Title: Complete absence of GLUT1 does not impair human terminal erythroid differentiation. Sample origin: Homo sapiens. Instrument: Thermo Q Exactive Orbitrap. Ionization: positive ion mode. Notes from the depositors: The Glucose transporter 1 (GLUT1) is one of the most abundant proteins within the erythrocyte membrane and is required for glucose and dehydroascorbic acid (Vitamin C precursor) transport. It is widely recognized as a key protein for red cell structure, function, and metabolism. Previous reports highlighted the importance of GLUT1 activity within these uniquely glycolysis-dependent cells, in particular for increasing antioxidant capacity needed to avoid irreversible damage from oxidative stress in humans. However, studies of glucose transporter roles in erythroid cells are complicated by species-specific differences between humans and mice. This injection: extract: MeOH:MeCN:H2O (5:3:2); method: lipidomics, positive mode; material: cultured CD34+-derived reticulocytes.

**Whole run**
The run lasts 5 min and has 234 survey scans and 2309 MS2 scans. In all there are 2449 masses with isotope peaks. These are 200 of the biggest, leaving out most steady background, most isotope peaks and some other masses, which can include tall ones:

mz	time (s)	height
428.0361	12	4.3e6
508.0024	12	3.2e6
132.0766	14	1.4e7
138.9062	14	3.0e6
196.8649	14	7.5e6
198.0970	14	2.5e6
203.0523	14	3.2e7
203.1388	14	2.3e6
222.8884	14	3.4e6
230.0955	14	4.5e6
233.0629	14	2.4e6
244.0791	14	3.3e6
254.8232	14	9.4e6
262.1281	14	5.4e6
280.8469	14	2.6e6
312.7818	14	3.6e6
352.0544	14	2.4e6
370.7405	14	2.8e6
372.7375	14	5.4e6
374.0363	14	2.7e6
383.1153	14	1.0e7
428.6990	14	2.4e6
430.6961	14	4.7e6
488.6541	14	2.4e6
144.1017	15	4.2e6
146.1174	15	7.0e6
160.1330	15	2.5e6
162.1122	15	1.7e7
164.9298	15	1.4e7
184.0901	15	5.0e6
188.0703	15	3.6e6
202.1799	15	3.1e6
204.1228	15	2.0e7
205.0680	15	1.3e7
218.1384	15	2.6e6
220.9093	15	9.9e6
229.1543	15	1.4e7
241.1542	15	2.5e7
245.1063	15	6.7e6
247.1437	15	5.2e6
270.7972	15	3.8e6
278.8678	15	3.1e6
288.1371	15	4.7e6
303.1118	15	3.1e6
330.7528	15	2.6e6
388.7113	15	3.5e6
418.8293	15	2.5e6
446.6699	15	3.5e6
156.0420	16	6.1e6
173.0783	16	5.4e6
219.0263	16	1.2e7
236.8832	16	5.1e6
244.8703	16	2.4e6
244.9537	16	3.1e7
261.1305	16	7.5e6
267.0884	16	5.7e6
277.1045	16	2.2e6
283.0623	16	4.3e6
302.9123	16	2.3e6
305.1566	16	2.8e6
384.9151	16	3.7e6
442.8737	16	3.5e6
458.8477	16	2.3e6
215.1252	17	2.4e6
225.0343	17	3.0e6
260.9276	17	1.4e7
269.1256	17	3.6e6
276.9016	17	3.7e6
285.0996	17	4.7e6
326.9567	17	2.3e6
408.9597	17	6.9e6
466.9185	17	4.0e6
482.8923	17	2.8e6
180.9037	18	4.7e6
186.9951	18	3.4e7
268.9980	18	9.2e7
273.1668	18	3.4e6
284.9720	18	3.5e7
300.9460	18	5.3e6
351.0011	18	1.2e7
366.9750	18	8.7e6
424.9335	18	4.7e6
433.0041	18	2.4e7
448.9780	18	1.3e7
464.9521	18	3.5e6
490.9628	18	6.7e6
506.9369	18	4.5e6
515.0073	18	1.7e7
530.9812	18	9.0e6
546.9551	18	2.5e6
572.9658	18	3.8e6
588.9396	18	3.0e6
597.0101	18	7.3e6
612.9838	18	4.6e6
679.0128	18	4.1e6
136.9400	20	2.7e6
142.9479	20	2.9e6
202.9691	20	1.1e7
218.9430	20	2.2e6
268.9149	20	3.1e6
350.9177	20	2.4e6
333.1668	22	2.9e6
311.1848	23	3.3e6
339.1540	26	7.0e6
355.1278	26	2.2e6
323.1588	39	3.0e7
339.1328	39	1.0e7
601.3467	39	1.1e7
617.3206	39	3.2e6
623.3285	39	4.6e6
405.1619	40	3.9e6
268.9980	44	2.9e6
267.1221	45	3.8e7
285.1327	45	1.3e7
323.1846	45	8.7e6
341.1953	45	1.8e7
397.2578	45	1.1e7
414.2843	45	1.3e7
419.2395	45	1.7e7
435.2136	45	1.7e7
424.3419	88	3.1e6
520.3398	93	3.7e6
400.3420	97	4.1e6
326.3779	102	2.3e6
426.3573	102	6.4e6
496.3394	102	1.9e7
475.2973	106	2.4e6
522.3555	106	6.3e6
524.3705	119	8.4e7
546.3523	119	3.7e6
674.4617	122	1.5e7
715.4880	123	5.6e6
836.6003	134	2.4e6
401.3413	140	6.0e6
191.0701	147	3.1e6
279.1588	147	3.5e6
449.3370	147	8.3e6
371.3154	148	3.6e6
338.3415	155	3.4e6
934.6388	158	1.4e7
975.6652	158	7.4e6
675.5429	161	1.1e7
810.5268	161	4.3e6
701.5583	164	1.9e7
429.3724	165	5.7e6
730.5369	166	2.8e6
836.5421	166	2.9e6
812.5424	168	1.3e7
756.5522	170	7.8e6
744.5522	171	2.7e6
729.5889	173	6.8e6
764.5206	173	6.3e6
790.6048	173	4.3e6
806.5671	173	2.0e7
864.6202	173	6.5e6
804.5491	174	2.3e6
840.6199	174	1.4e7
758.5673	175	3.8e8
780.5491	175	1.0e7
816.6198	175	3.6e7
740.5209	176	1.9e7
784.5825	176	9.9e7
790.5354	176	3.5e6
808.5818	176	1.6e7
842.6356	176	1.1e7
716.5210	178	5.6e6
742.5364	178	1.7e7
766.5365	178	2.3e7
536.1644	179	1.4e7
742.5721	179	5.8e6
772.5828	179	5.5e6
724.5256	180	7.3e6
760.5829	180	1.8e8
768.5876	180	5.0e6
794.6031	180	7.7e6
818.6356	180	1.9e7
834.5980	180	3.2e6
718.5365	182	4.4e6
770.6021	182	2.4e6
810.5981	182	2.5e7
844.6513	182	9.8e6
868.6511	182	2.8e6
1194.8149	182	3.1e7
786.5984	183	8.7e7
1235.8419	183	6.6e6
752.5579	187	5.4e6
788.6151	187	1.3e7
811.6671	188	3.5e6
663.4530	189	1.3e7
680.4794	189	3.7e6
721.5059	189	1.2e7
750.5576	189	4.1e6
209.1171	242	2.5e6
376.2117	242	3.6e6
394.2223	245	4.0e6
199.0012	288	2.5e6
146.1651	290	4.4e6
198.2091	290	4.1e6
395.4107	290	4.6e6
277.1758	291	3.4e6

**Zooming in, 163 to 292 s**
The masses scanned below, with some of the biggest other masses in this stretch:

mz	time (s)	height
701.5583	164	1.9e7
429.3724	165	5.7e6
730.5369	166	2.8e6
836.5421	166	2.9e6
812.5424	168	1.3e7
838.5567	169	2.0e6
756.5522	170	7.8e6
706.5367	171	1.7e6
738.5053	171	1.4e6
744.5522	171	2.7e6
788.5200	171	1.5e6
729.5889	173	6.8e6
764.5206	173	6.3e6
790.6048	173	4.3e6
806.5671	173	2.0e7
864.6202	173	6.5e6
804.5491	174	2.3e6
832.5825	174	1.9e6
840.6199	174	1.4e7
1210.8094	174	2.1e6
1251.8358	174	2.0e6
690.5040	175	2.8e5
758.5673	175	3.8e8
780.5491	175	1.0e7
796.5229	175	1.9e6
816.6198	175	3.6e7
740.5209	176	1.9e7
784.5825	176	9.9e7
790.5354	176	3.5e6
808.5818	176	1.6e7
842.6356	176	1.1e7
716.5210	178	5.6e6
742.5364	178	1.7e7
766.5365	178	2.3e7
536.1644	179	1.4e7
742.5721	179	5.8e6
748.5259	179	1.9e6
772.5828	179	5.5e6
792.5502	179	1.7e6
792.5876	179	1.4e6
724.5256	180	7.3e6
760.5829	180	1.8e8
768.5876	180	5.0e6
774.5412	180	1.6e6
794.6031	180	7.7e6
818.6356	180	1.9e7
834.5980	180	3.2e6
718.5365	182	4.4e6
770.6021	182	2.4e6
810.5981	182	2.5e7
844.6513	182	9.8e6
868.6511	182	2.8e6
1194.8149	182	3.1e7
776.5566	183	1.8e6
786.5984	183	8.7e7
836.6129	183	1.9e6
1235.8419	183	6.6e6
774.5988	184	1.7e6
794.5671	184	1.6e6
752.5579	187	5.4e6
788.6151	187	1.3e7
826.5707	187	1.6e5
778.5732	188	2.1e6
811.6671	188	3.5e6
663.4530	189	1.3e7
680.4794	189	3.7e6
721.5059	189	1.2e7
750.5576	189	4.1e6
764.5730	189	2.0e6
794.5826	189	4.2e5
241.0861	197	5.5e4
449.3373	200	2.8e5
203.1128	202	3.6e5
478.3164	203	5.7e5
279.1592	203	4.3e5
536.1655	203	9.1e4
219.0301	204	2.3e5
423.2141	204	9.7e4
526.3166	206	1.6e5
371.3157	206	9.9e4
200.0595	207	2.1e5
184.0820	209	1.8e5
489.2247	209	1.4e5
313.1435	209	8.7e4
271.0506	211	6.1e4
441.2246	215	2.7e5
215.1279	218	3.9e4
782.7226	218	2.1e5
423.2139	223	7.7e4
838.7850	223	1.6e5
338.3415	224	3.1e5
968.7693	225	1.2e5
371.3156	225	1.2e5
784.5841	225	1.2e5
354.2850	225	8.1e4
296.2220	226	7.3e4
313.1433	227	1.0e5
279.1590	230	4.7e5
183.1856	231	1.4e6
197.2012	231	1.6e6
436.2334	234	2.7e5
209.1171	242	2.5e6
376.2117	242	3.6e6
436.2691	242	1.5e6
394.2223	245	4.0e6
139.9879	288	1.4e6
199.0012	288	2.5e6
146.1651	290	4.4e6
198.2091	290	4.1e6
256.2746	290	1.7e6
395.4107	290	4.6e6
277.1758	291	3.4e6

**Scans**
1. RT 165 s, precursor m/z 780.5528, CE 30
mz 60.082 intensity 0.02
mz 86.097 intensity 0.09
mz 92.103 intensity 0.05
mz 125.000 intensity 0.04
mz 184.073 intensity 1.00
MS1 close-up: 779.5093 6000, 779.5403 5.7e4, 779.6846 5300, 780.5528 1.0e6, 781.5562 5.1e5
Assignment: Lipid: PC 36:5 (C44H78NO8P, [M+H]+). Sum composition; the individual chains are not resolved.

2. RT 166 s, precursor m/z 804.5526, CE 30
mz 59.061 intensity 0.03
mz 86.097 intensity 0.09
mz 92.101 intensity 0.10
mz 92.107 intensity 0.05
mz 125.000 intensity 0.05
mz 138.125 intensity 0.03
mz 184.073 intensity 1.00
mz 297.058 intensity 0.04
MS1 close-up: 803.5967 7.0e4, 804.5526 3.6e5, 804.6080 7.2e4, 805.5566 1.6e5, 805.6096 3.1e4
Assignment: phosphatidylcholine; PC 38:7; C46H78NO8P; [M+H]+. Only the total of carbons and double bonds is known.

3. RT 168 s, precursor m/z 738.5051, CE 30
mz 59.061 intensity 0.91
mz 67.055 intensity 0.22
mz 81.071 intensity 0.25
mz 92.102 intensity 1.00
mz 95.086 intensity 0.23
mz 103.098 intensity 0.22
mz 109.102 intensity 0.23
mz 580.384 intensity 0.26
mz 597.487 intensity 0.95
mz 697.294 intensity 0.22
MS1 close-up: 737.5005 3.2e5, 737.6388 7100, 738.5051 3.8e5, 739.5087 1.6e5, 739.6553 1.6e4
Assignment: [M+H]+ of PE 36:5, C41H72NO8P (rule-based lipid annotation). Sum composition; the individual chains are not resolved.

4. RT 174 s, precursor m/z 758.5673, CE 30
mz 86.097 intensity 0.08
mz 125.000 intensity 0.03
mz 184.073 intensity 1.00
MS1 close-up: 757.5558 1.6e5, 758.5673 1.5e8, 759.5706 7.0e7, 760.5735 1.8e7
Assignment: Lipid PC 34:2 (C42H80NO8P, [M+H]+); chains and positions are not fixed. (p = 0.98)

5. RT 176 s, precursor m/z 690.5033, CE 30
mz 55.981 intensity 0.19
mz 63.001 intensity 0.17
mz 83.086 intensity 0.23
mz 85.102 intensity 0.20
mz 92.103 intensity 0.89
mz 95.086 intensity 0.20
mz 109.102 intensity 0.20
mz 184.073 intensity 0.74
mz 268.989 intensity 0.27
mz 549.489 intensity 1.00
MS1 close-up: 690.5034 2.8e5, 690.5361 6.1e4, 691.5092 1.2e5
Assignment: Formula: undetermined. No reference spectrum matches.

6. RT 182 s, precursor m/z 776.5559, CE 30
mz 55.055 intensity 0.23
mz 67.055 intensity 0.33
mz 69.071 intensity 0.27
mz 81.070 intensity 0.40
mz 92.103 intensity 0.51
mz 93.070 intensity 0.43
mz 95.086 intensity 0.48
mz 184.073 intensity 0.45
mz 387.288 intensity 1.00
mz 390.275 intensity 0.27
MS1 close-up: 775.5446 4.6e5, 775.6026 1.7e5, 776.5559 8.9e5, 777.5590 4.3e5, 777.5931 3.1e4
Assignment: The ion is C45H79NO7P+. (p = 0.95)

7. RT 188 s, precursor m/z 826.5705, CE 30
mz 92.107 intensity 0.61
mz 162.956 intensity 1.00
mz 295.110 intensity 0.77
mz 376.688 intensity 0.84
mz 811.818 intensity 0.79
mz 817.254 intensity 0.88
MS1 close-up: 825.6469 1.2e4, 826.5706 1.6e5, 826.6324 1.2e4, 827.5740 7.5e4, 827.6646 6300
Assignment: Ion formula probably C44H86KNO8P+. This ion alone may not settle the call. Much of the strong signal is not assigned to this ion.

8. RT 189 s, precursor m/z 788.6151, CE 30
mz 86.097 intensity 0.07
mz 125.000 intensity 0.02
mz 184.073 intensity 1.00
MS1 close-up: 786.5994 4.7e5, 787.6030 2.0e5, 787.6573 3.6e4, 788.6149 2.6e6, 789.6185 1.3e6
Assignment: Lipid PC 36:1 (C44H86NO8P, [M+H]+); chains and positions are not fixed. (p = 0.96)

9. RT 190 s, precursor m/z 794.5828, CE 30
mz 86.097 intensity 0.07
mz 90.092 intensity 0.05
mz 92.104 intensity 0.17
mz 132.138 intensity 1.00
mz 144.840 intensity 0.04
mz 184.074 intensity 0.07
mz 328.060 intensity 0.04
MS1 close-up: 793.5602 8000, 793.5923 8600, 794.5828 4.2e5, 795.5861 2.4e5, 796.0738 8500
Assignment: Formula: undetermined. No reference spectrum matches.

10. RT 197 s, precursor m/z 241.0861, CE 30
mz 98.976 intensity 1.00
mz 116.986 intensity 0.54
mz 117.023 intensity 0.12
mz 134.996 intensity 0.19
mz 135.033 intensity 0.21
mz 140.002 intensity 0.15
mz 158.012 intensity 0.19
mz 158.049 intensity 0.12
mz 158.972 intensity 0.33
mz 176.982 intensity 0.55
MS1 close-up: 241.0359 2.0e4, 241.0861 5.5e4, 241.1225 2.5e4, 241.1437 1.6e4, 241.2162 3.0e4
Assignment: Probably not a sample metabolite as such: calcium adduct ion, CaC9H17N2O3+. (p = 0.76) The spectrum may be mixed.

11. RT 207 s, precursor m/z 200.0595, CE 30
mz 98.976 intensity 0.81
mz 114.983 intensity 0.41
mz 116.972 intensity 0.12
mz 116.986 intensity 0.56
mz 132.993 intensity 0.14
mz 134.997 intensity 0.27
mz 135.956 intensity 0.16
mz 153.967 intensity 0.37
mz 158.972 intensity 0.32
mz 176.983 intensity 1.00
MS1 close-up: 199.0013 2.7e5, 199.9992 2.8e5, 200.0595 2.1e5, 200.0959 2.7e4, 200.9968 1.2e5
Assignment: Probably not a sample metabolite as such: calcium adduct ion, CaC8H13N2Na+. (p = 0.72) The spectrum may be mixed.

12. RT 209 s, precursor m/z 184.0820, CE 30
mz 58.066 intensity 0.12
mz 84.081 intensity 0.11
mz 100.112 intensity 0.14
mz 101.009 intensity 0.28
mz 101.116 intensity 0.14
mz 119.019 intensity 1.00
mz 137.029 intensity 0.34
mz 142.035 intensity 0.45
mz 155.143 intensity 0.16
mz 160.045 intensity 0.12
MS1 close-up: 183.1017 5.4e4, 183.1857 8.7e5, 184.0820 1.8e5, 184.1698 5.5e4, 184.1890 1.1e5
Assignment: Mass differences fit C3H6 to 142.035. Formula: undetermined. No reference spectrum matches. The spectrum may be mixed.

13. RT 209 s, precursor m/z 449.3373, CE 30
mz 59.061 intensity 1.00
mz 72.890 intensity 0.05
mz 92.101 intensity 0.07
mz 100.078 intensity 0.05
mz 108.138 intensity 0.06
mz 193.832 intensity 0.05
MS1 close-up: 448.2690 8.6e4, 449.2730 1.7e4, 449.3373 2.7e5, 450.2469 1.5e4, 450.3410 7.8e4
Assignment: Ion formula probably C26H45N2O4+. (p = 0.68).
Structure candidates for C26H41NO4 [M+NH4]+, most likely first: CC(CCC(=O)NCC(=O)O)C1CCC2C3CC=C4CC(O)CCC4(C)C3CCC12C, p=12%; CC12CCC3C(CCC4CC(OC(=O)CCN5CCOCC5)CCC43C)C1CCC2=O, p=4%; other, p=84%

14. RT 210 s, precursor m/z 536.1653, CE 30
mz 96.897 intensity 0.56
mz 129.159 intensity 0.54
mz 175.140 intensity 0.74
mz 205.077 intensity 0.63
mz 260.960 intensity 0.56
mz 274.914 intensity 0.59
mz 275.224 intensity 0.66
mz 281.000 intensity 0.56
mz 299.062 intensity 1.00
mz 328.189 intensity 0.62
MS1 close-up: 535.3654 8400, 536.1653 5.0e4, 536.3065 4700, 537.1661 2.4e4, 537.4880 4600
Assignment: Likely siloxane background ion. This scan alone may not settle the call. (p = 0.93)

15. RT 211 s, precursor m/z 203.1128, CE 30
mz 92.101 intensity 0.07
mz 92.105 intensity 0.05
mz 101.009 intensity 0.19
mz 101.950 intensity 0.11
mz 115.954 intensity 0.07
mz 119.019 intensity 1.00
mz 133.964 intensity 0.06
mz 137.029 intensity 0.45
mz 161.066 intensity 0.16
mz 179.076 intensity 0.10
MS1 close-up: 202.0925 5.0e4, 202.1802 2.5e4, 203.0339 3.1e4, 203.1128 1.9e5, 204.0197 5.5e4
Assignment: Probably not a sample metabolite as such: magnesium adduct ion, MgC8H19O4+. (p = 0.80)

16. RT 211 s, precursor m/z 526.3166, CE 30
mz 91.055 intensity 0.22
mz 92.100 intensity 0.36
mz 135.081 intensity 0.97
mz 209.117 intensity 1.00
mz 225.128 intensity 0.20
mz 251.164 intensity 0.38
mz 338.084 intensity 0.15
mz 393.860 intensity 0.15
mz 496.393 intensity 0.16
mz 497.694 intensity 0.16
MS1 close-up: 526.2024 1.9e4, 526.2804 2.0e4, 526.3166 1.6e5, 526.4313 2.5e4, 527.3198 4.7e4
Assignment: Likely formula C31H40O6 ([M+NH4]+, ion C31H44NO6+). (p = 0.89).
Structure candidates for C31H40O6 [M+NH4]+, most likely first: CC(C)OCC(O)COc1ccc(C(C)(C)c2ccc(OCC(O)COCc3ccccc3)cc2)cc1 (in silico), p=21%; other, p=79%

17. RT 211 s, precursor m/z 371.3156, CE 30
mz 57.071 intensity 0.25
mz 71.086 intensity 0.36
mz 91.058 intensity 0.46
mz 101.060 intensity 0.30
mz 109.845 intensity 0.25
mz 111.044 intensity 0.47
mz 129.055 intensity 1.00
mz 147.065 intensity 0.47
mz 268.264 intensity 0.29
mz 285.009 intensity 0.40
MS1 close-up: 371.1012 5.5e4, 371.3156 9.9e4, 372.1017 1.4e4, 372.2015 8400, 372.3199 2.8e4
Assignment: The ion is C22H43O4+. This scan alone may not settle the call.

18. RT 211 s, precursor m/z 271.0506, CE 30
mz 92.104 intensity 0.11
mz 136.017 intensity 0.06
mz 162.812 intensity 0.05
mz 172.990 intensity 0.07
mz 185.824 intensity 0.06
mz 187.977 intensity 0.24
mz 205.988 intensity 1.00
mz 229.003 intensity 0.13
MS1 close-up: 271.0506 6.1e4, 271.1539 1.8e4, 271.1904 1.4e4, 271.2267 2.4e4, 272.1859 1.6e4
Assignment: Likely inorganic or metal-containing ion. (p = 0.80) The spectrum may be mixed.

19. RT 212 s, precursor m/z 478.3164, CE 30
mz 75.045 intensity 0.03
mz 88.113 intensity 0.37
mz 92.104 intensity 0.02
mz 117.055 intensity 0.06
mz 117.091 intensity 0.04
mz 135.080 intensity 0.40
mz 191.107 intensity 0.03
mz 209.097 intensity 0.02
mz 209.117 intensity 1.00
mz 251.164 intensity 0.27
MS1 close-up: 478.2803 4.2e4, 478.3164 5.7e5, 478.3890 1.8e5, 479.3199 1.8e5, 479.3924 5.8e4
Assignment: Ion formula probably C27H44NO6+. (p = 0.81)

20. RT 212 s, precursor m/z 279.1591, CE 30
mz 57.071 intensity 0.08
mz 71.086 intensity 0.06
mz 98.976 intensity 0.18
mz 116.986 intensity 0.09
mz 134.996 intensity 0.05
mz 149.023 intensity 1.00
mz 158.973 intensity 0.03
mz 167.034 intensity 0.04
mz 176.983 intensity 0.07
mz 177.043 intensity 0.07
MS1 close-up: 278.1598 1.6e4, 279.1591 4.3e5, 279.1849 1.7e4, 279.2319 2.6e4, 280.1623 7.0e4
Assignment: [M+H]+ of C16H22O4; best candidate, uncertain: MEHP, CCCCC(CC)COC(=O)c1ccccc1C(=O)O. (p = 0.55).
Structure candidates for C16H22O4 [M+H]+, most likely first: MEHP, CCCCC(CC)COC(=O)c1ccccc1C(=O)O, p=55%; Dibutyl phthalate, CCCCOC(=O)c1ccccc1C(=O)OCCCC, p=8%; Octyl hydrogen phthalate, CCCCCCCCOC(=O)c1ccccc1C(=O)O, p=6%; Diisobutyl phthalate, CC(C)COC(=O)c1ccccc1C(=O)OCC(C)C, p=4%; other, p=27%

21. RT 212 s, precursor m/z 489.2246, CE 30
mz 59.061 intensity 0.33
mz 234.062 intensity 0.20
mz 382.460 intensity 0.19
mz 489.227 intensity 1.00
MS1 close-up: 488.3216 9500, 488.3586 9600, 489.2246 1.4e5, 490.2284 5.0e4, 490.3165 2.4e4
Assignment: The ion is C28H34NaO6+. This ion alone may not settle the call.

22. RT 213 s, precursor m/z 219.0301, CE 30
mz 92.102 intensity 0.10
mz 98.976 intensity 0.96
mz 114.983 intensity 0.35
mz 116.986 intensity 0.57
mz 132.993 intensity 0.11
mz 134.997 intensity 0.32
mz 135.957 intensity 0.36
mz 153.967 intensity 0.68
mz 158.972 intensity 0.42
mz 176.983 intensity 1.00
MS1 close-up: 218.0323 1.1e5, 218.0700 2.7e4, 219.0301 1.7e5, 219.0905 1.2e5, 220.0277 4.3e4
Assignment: Likely inorganic or metal-containing ion. (p = 0.80) The spectrum may be mixed.

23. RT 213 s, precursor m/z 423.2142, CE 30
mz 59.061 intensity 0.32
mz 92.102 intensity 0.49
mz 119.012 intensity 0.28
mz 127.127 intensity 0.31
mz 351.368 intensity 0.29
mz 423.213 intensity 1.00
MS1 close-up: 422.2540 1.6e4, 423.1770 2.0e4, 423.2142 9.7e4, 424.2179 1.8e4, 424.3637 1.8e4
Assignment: The ion is C24H32NaO5+. This ion alone may not settle the call. Much of the strong signal is not assigned to this ion.

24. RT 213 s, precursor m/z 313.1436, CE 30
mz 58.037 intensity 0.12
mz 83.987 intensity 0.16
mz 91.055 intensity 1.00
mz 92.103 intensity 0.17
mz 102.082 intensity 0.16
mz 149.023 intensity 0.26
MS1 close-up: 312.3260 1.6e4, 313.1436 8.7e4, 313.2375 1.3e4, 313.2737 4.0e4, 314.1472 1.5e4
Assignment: Likely Benzyl butyl phthalate, CCCCOC(=O)c1ccccc1C(=O)OCc1ccccc1 or a close isomer (C19H20O4, [M+H]+). This scan alone may not settle the call. (p = 0.84)

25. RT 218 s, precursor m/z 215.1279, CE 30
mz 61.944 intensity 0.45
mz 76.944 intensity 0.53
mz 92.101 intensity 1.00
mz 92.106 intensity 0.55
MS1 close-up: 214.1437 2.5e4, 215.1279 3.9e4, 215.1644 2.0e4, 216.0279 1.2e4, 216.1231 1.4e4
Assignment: Ion formula probably C11H19O4+. This scan alone may not settle the call. Much of the strong signal is not assigned to this ion. The spectrum may be mixed.

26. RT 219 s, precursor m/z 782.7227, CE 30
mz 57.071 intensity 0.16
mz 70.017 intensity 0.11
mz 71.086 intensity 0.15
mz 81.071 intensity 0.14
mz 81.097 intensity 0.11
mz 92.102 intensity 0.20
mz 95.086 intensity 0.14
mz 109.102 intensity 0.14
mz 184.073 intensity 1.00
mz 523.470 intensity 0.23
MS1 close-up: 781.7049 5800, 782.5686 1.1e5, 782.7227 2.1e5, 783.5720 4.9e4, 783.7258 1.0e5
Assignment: Formula: undetermined. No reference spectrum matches.

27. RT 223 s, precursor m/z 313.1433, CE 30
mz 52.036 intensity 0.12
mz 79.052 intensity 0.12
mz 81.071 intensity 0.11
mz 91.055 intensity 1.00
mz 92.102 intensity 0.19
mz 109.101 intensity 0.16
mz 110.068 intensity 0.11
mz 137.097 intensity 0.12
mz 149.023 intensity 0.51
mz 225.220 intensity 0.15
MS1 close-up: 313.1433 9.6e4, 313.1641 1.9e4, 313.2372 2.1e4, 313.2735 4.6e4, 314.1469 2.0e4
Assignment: Likely Benzyl butyl phthalate, CCCCOC(=O)c1ccccc1C(=O)OCc1ccccc1 or a close isomer (C19H20O4, [M+H]+). (p = 0.88) The spectrum may be mixed.

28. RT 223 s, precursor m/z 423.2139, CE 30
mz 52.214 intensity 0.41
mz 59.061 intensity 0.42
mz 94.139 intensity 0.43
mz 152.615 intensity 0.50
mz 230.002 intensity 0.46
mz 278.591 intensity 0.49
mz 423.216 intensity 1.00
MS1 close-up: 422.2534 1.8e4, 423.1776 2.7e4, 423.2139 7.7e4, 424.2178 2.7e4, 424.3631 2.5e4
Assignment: The ion is C24H32NaO5+. This ion alone may not settle the call. Much of the strong signal is not assigned to this ion. The spectrum may be mixed.

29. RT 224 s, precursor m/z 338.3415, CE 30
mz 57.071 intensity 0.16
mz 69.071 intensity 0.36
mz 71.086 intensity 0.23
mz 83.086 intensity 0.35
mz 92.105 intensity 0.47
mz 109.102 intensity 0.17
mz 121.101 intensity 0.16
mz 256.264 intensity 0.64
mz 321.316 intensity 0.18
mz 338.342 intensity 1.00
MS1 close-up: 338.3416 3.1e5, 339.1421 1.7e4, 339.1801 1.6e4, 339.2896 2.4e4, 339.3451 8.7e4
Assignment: Mass differences fit NH3 to 321.316. Likely formula C22H43NO ([M+H]+, ion C22H44NO+). (p = 0.71).
Structure candidates for C22H43NO [M+H]+, most likely first: N-cyclohexylhexadecanamide, CCCCCCCCCCCCCCCC(=O)NC1CCCCC1, p=11%; other, p=89%

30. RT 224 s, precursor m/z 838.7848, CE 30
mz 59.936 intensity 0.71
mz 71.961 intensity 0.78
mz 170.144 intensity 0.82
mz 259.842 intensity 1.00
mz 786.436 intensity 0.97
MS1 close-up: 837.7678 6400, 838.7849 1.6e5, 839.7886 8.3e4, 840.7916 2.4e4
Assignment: Ion formula probably C52H104NO6+. Much of the strong signal is not assigned to this ion.

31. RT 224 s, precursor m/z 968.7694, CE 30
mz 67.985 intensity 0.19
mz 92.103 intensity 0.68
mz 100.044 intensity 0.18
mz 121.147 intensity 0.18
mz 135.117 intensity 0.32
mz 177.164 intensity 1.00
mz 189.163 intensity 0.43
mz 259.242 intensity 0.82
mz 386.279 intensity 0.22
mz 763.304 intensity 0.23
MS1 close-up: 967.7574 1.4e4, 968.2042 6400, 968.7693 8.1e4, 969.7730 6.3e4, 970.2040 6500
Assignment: Ion formula probably C63H102NO6+. This scan alone may not settle the call. (p = 0.87).
Structure candidates for C63H98O6 [M+NH4]+, most likely first: CC(C)C1C=C2CCC3C(C)(C(=O)OCC(COC(=O)C4(C)CCCC5(C)C6CCC(C(C)C)C=C6CCC45)OC(=O)C4(C)CCCC5(C)C6CCC(C(C)C)C=C6CCC45)CCCC3(C)C2CC1, p=19%; CC(C)C1C=C2CCC3C(C)(C(=O)OC(COC(=O)C4(C)CCCC5C4CCC4=CC(C(C)C)CCC45C)COC(=O)C4(C)CCCC5C4CCC4=CC(C(C)C)CCC45C)CCCC3(C)C2CC1, p=10%; CC(C)C1=CC2CCC3C(C)(C(=O)OCC(COC(=O)C4(C)CCCC5(C)C6CCC(C(C)C)=CC6CCC45)OC(=O)C4(C)CCCC5(C)C6CCC(C(C)C)=CC6CCC45)CCCC3(C)C2CC1, p=3%; other, p=68%

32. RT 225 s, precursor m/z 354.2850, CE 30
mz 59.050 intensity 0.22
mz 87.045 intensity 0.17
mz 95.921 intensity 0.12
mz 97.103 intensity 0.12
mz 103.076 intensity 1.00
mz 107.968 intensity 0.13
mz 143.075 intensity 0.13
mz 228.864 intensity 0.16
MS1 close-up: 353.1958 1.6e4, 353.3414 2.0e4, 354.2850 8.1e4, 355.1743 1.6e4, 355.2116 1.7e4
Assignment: Ion formula probably C17H40NO6+. This scan alone may not settle the call. (p = 0.69).
Structure candidates for C17H36O6 [M+NH4]+, most likely first: CCCCCCOCCOCCOCCOCCOCCOC, p=14%; other, p=86%

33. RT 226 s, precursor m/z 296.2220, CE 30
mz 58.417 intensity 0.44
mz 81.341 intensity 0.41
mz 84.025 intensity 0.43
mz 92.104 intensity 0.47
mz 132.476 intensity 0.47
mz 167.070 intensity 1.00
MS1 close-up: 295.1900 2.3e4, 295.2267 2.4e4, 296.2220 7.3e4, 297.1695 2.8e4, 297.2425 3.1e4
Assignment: Ion formula probably C17H30NO3+. This scan alone may not settle the call. Much of the strong signal is not assigned to this ion.

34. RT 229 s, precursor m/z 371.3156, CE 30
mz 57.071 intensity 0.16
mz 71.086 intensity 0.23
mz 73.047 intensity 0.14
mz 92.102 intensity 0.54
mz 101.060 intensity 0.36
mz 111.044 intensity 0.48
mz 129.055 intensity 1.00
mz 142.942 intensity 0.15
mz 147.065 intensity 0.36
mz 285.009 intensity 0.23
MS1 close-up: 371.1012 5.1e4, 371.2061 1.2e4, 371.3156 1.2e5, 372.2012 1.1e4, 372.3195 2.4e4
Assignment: Likely Di(2-ethylhexyl) adipate, CCCCC(CC)COC(=O)CCCCC(=O)OCC(CC)CCCC (C22H42O4, [M+H]+). (p = 0.85). Class: Fatty Acyls.
Structure candidates for C22H42O4 [M+H]+, most likely first: Di(2-ethylhexyl) adipate, CCCCC(CC)COC(=O)CCCCC(=O)OCC(CC)CCCC, p=85%; other, p=15%

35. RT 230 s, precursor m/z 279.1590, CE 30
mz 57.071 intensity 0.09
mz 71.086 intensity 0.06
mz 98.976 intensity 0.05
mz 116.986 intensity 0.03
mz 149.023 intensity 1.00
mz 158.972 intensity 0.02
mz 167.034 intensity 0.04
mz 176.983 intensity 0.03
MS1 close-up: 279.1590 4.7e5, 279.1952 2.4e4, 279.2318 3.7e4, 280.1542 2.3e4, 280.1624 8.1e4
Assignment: [M+H]+ of C16H22O4; best candidate, uncertain: MEHP, CCCCC(CC)COC(=O)c1ccccc1C(=O)O. (p = 0.55).
Structure candidates for C16H22O4 [M+H]+, most likely first: MEHP, CCCCC(CC)COC(=O)c1ccccc1C(=O)O, p=55%; Dibutyl phthalate, CCCCOC(=O)c1ccccc1C(=O)OCCCC, p=8%; Octyl hydrogen phthalate, CCCCCCCCOC(=O)c1ccccc1C(=O)O, p=6%; Diisobutyl phthalate, CC(C)COC(=O)c1ccccc1C(=O)OCC(C)C, p=4%; other, p=27%

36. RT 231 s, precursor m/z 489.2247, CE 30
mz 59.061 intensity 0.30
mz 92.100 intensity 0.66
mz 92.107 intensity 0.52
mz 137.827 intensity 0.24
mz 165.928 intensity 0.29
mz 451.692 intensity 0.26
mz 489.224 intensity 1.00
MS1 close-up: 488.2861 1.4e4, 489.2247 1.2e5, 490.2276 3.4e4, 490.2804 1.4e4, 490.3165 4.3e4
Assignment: The ion is C28H34NaO6+. This ion alone may not settle the call. Much of the strong signal is not assigned to this ion.

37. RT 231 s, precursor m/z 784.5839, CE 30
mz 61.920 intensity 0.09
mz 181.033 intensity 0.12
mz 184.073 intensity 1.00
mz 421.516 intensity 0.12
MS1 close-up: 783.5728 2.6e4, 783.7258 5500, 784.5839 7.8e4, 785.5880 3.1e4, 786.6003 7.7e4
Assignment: Likely formula C44H82NO8P ([M+H]+, ion C44H83NO8P+). (p = 0.88)

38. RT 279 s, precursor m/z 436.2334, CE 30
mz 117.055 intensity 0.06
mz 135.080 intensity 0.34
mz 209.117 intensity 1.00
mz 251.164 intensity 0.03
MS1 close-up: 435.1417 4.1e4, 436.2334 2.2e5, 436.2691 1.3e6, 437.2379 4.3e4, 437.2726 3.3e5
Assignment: Likely formula C23H30O7 ([M+NH4]+, ion C23H34NO7+). (p = 0.96). Class: Benzene and substituted derivatives.
Structure candidates for C23H30O7 [M+NH4]+, most likely first: CC(=O)OCC(O)COc1ccc(C(C)(C)c2ccc(OCC(O)CO)cc2)cc1 (in silico), p=20%; CC(=O)OC(CO)COc1ccc(C(C)(C)c2ccc(OCC(O)CO)cc2)cc1 (in silico), p=4%; other, p=76%

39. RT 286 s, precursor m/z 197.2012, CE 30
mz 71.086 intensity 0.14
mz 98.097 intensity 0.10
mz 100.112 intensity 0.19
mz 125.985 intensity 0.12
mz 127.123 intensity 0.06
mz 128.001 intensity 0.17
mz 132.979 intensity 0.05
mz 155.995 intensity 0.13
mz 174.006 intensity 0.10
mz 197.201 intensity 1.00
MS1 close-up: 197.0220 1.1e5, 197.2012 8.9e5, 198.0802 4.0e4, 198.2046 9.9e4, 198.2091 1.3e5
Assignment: The ion is C12H25N2+. This scan alone may not settle the call.

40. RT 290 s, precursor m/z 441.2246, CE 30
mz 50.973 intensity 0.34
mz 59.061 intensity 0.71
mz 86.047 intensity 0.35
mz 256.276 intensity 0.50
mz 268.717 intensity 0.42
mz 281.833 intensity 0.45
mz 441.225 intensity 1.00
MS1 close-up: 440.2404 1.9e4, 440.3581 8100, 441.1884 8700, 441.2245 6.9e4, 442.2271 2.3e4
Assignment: The ion is C24H34NaO6+. This ion alone may not settle the call. Much of the strong signal is not assigned to this ion.

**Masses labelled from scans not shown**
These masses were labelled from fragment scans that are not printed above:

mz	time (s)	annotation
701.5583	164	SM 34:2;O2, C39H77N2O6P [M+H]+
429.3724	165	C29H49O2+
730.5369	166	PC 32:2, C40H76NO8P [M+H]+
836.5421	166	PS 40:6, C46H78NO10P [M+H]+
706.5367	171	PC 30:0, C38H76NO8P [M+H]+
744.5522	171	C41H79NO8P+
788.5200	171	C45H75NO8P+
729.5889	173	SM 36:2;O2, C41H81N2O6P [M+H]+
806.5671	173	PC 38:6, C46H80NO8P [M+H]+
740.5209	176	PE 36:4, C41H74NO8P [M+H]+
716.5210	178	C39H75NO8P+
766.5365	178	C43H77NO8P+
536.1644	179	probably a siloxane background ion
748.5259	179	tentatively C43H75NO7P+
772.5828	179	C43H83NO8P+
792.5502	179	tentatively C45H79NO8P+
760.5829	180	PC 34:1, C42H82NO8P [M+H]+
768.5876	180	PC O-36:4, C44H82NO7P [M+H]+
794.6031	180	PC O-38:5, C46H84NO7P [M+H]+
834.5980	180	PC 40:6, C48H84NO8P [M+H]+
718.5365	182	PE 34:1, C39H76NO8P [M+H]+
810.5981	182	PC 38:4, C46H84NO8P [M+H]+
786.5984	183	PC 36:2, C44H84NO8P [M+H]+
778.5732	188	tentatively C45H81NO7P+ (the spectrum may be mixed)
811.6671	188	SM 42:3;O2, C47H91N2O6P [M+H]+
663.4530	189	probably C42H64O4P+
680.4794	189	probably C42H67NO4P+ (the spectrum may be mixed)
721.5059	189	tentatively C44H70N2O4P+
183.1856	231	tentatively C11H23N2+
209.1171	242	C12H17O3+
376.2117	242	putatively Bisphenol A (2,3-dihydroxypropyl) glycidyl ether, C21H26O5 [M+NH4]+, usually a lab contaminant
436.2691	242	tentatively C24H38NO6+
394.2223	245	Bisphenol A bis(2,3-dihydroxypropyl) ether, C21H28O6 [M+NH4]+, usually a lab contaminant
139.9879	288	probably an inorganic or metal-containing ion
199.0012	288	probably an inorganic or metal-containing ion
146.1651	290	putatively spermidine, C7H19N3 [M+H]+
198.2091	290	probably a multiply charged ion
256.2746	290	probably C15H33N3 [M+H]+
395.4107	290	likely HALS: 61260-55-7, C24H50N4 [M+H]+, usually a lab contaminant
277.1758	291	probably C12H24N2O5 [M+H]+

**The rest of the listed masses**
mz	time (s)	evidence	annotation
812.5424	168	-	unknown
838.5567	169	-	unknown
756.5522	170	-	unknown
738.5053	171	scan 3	PE 36:5, C41H72NO8P [M+H]+
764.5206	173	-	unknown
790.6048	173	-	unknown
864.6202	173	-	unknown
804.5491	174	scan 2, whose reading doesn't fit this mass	unknown
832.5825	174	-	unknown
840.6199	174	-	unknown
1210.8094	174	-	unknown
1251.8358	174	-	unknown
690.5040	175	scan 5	unknown
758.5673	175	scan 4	PC 34:2, C42H80NO8P [M+H]+
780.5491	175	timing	probably [M+Na]+ of the molecule that gives 758.5673 (PC 34:2)
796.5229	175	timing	probably [M+K]+ of the molecule that gives 758.5673 (PC 34:2)
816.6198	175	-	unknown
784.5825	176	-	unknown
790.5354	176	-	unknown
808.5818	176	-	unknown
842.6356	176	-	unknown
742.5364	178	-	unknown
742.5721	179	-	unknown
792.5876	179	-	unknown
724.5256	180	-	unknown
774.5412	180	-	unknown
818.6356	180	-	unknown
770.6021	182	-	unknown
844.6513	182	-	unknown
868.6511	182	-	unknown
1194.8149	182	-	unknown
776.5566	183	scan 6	C45H79NO7P+
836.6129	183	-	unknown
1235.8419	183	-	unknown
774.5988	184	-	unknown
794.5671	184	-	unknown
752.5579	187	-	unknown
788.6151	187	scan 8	PC 36:1, C44H86NO8P [M+H]+
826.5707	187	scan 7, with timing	probably [M+K]+ of the molecule that gives 788.6151 (PC 36:1)
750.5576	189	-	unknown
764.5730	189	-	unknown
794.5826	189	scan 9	unknown
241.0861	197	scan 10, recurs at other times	probably a calcium adduct ion (perhaps background, or a peak's tail)
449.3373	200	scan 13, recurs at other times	tentatively C26H45N2O4+ (perhaps background, or a peak's tail)
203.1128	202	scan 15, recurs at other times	probably a magnesium adduct ion (perhaps background, or a peak's tail)
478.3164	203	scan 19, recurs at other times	tentatively C27H44NO6+ (perhaps background, or a peak's tail)
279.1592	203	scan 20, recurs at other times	tentatively MEHP, C16H22O4 [M+H]+, usually a lab contaminant (perhaps background, or a peak's tail)
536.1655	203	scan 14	probably a siloxane background ion
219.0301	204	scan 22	probably an inorganic or metal-containing ion
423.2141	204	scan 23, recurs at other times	probably C24H32NaO5+ (the spectrum may be mixed) (perhaps background, or a peak's tail)
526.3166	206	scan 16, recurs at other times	probably C31H40O6 [M+NH4]+ (perhaps background, or a peak's tail)
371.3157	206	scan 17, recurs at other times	probably C22H43O4+ (perhaps background, or a peak's tail)
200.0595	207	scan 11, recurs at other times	probably a calcium adduct ion (perhaps background, or a peak's tail)
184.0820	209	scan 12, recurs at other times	unknown (perhaps background, or a peak's tail)
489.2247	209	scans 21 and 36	probably C28H34NaO6+
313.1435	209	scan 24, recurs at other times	likely Benzyl butyl phthalate or an isomer, C19H20O4 [M+H]+, usually a lab contaminant (perhaps background, or a peak's tail)
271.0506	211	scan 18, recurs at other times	probably an inorganic or metal-containing ion (perhaps background, or a peak's tail)
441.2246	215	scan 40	probably C24H34NaO6+ (the spectrum may be mixed)
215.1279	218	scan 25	tentatively C11H19O4+ (the spectrum may be mixed)
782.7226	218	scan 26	unknown
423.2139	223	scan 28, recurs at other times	probably C24H32NaO5+ (the spectrum may be mixed) (perhaps background, or a peak's tail)
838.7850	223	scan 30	tentatively C52H104NO6+ (the spectrum may be mixed)
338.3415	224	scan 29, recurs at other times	probably C22H43NO [M+H]+ (perhaps background, or a peak's tail)
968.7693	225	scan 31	tentatively C63H102NO6+
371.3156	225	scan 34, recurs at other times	likely Di(2-ethylhexyl) adipate, C22H42O4 [M+H]+, usually a lab contaminant (perhaps background, or a peak's tail)
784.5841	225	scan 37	probably C44H82NO8P [M+H]+
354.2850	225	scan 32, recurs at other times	tentatively C17H40NO6+ (perhaps background, or a peak's tail)
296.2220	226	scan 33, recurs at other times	tentatively C17H30NO3+ (the spectrum may be mixed) (perhaps background, or a peak's tail)
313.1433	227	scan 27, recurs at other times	likely Benzyl butyl phthalate or an isomer, C19H20O4 [M+H]+ (the spectrum may be mixed), usually a lab contaminant (perhaps background, or a peak's tail)
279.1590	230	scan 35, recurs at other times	tentatively MEHP, C16H22O4 [M+H]+, usually a lab contaminant (perhaps background, or a peak's tail)
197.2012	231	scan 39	probably C12H25N2+
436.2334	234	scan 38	probably C23H30O7 [M+NH4]+

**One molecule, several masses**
- At 175 s, 3 masses probably come from one molecule, PC 34:2 (C42H80NO8P): 758.5673 [M+H]+, 780.5491 [M+Na]+ and 796.5229 [M+K]+.
- At 187 s, 2 masses probably come from one molecule, PC 36:1 (C44H86NO8P): 788.6151 [M+H]+ and 826.5707 [M+K]+.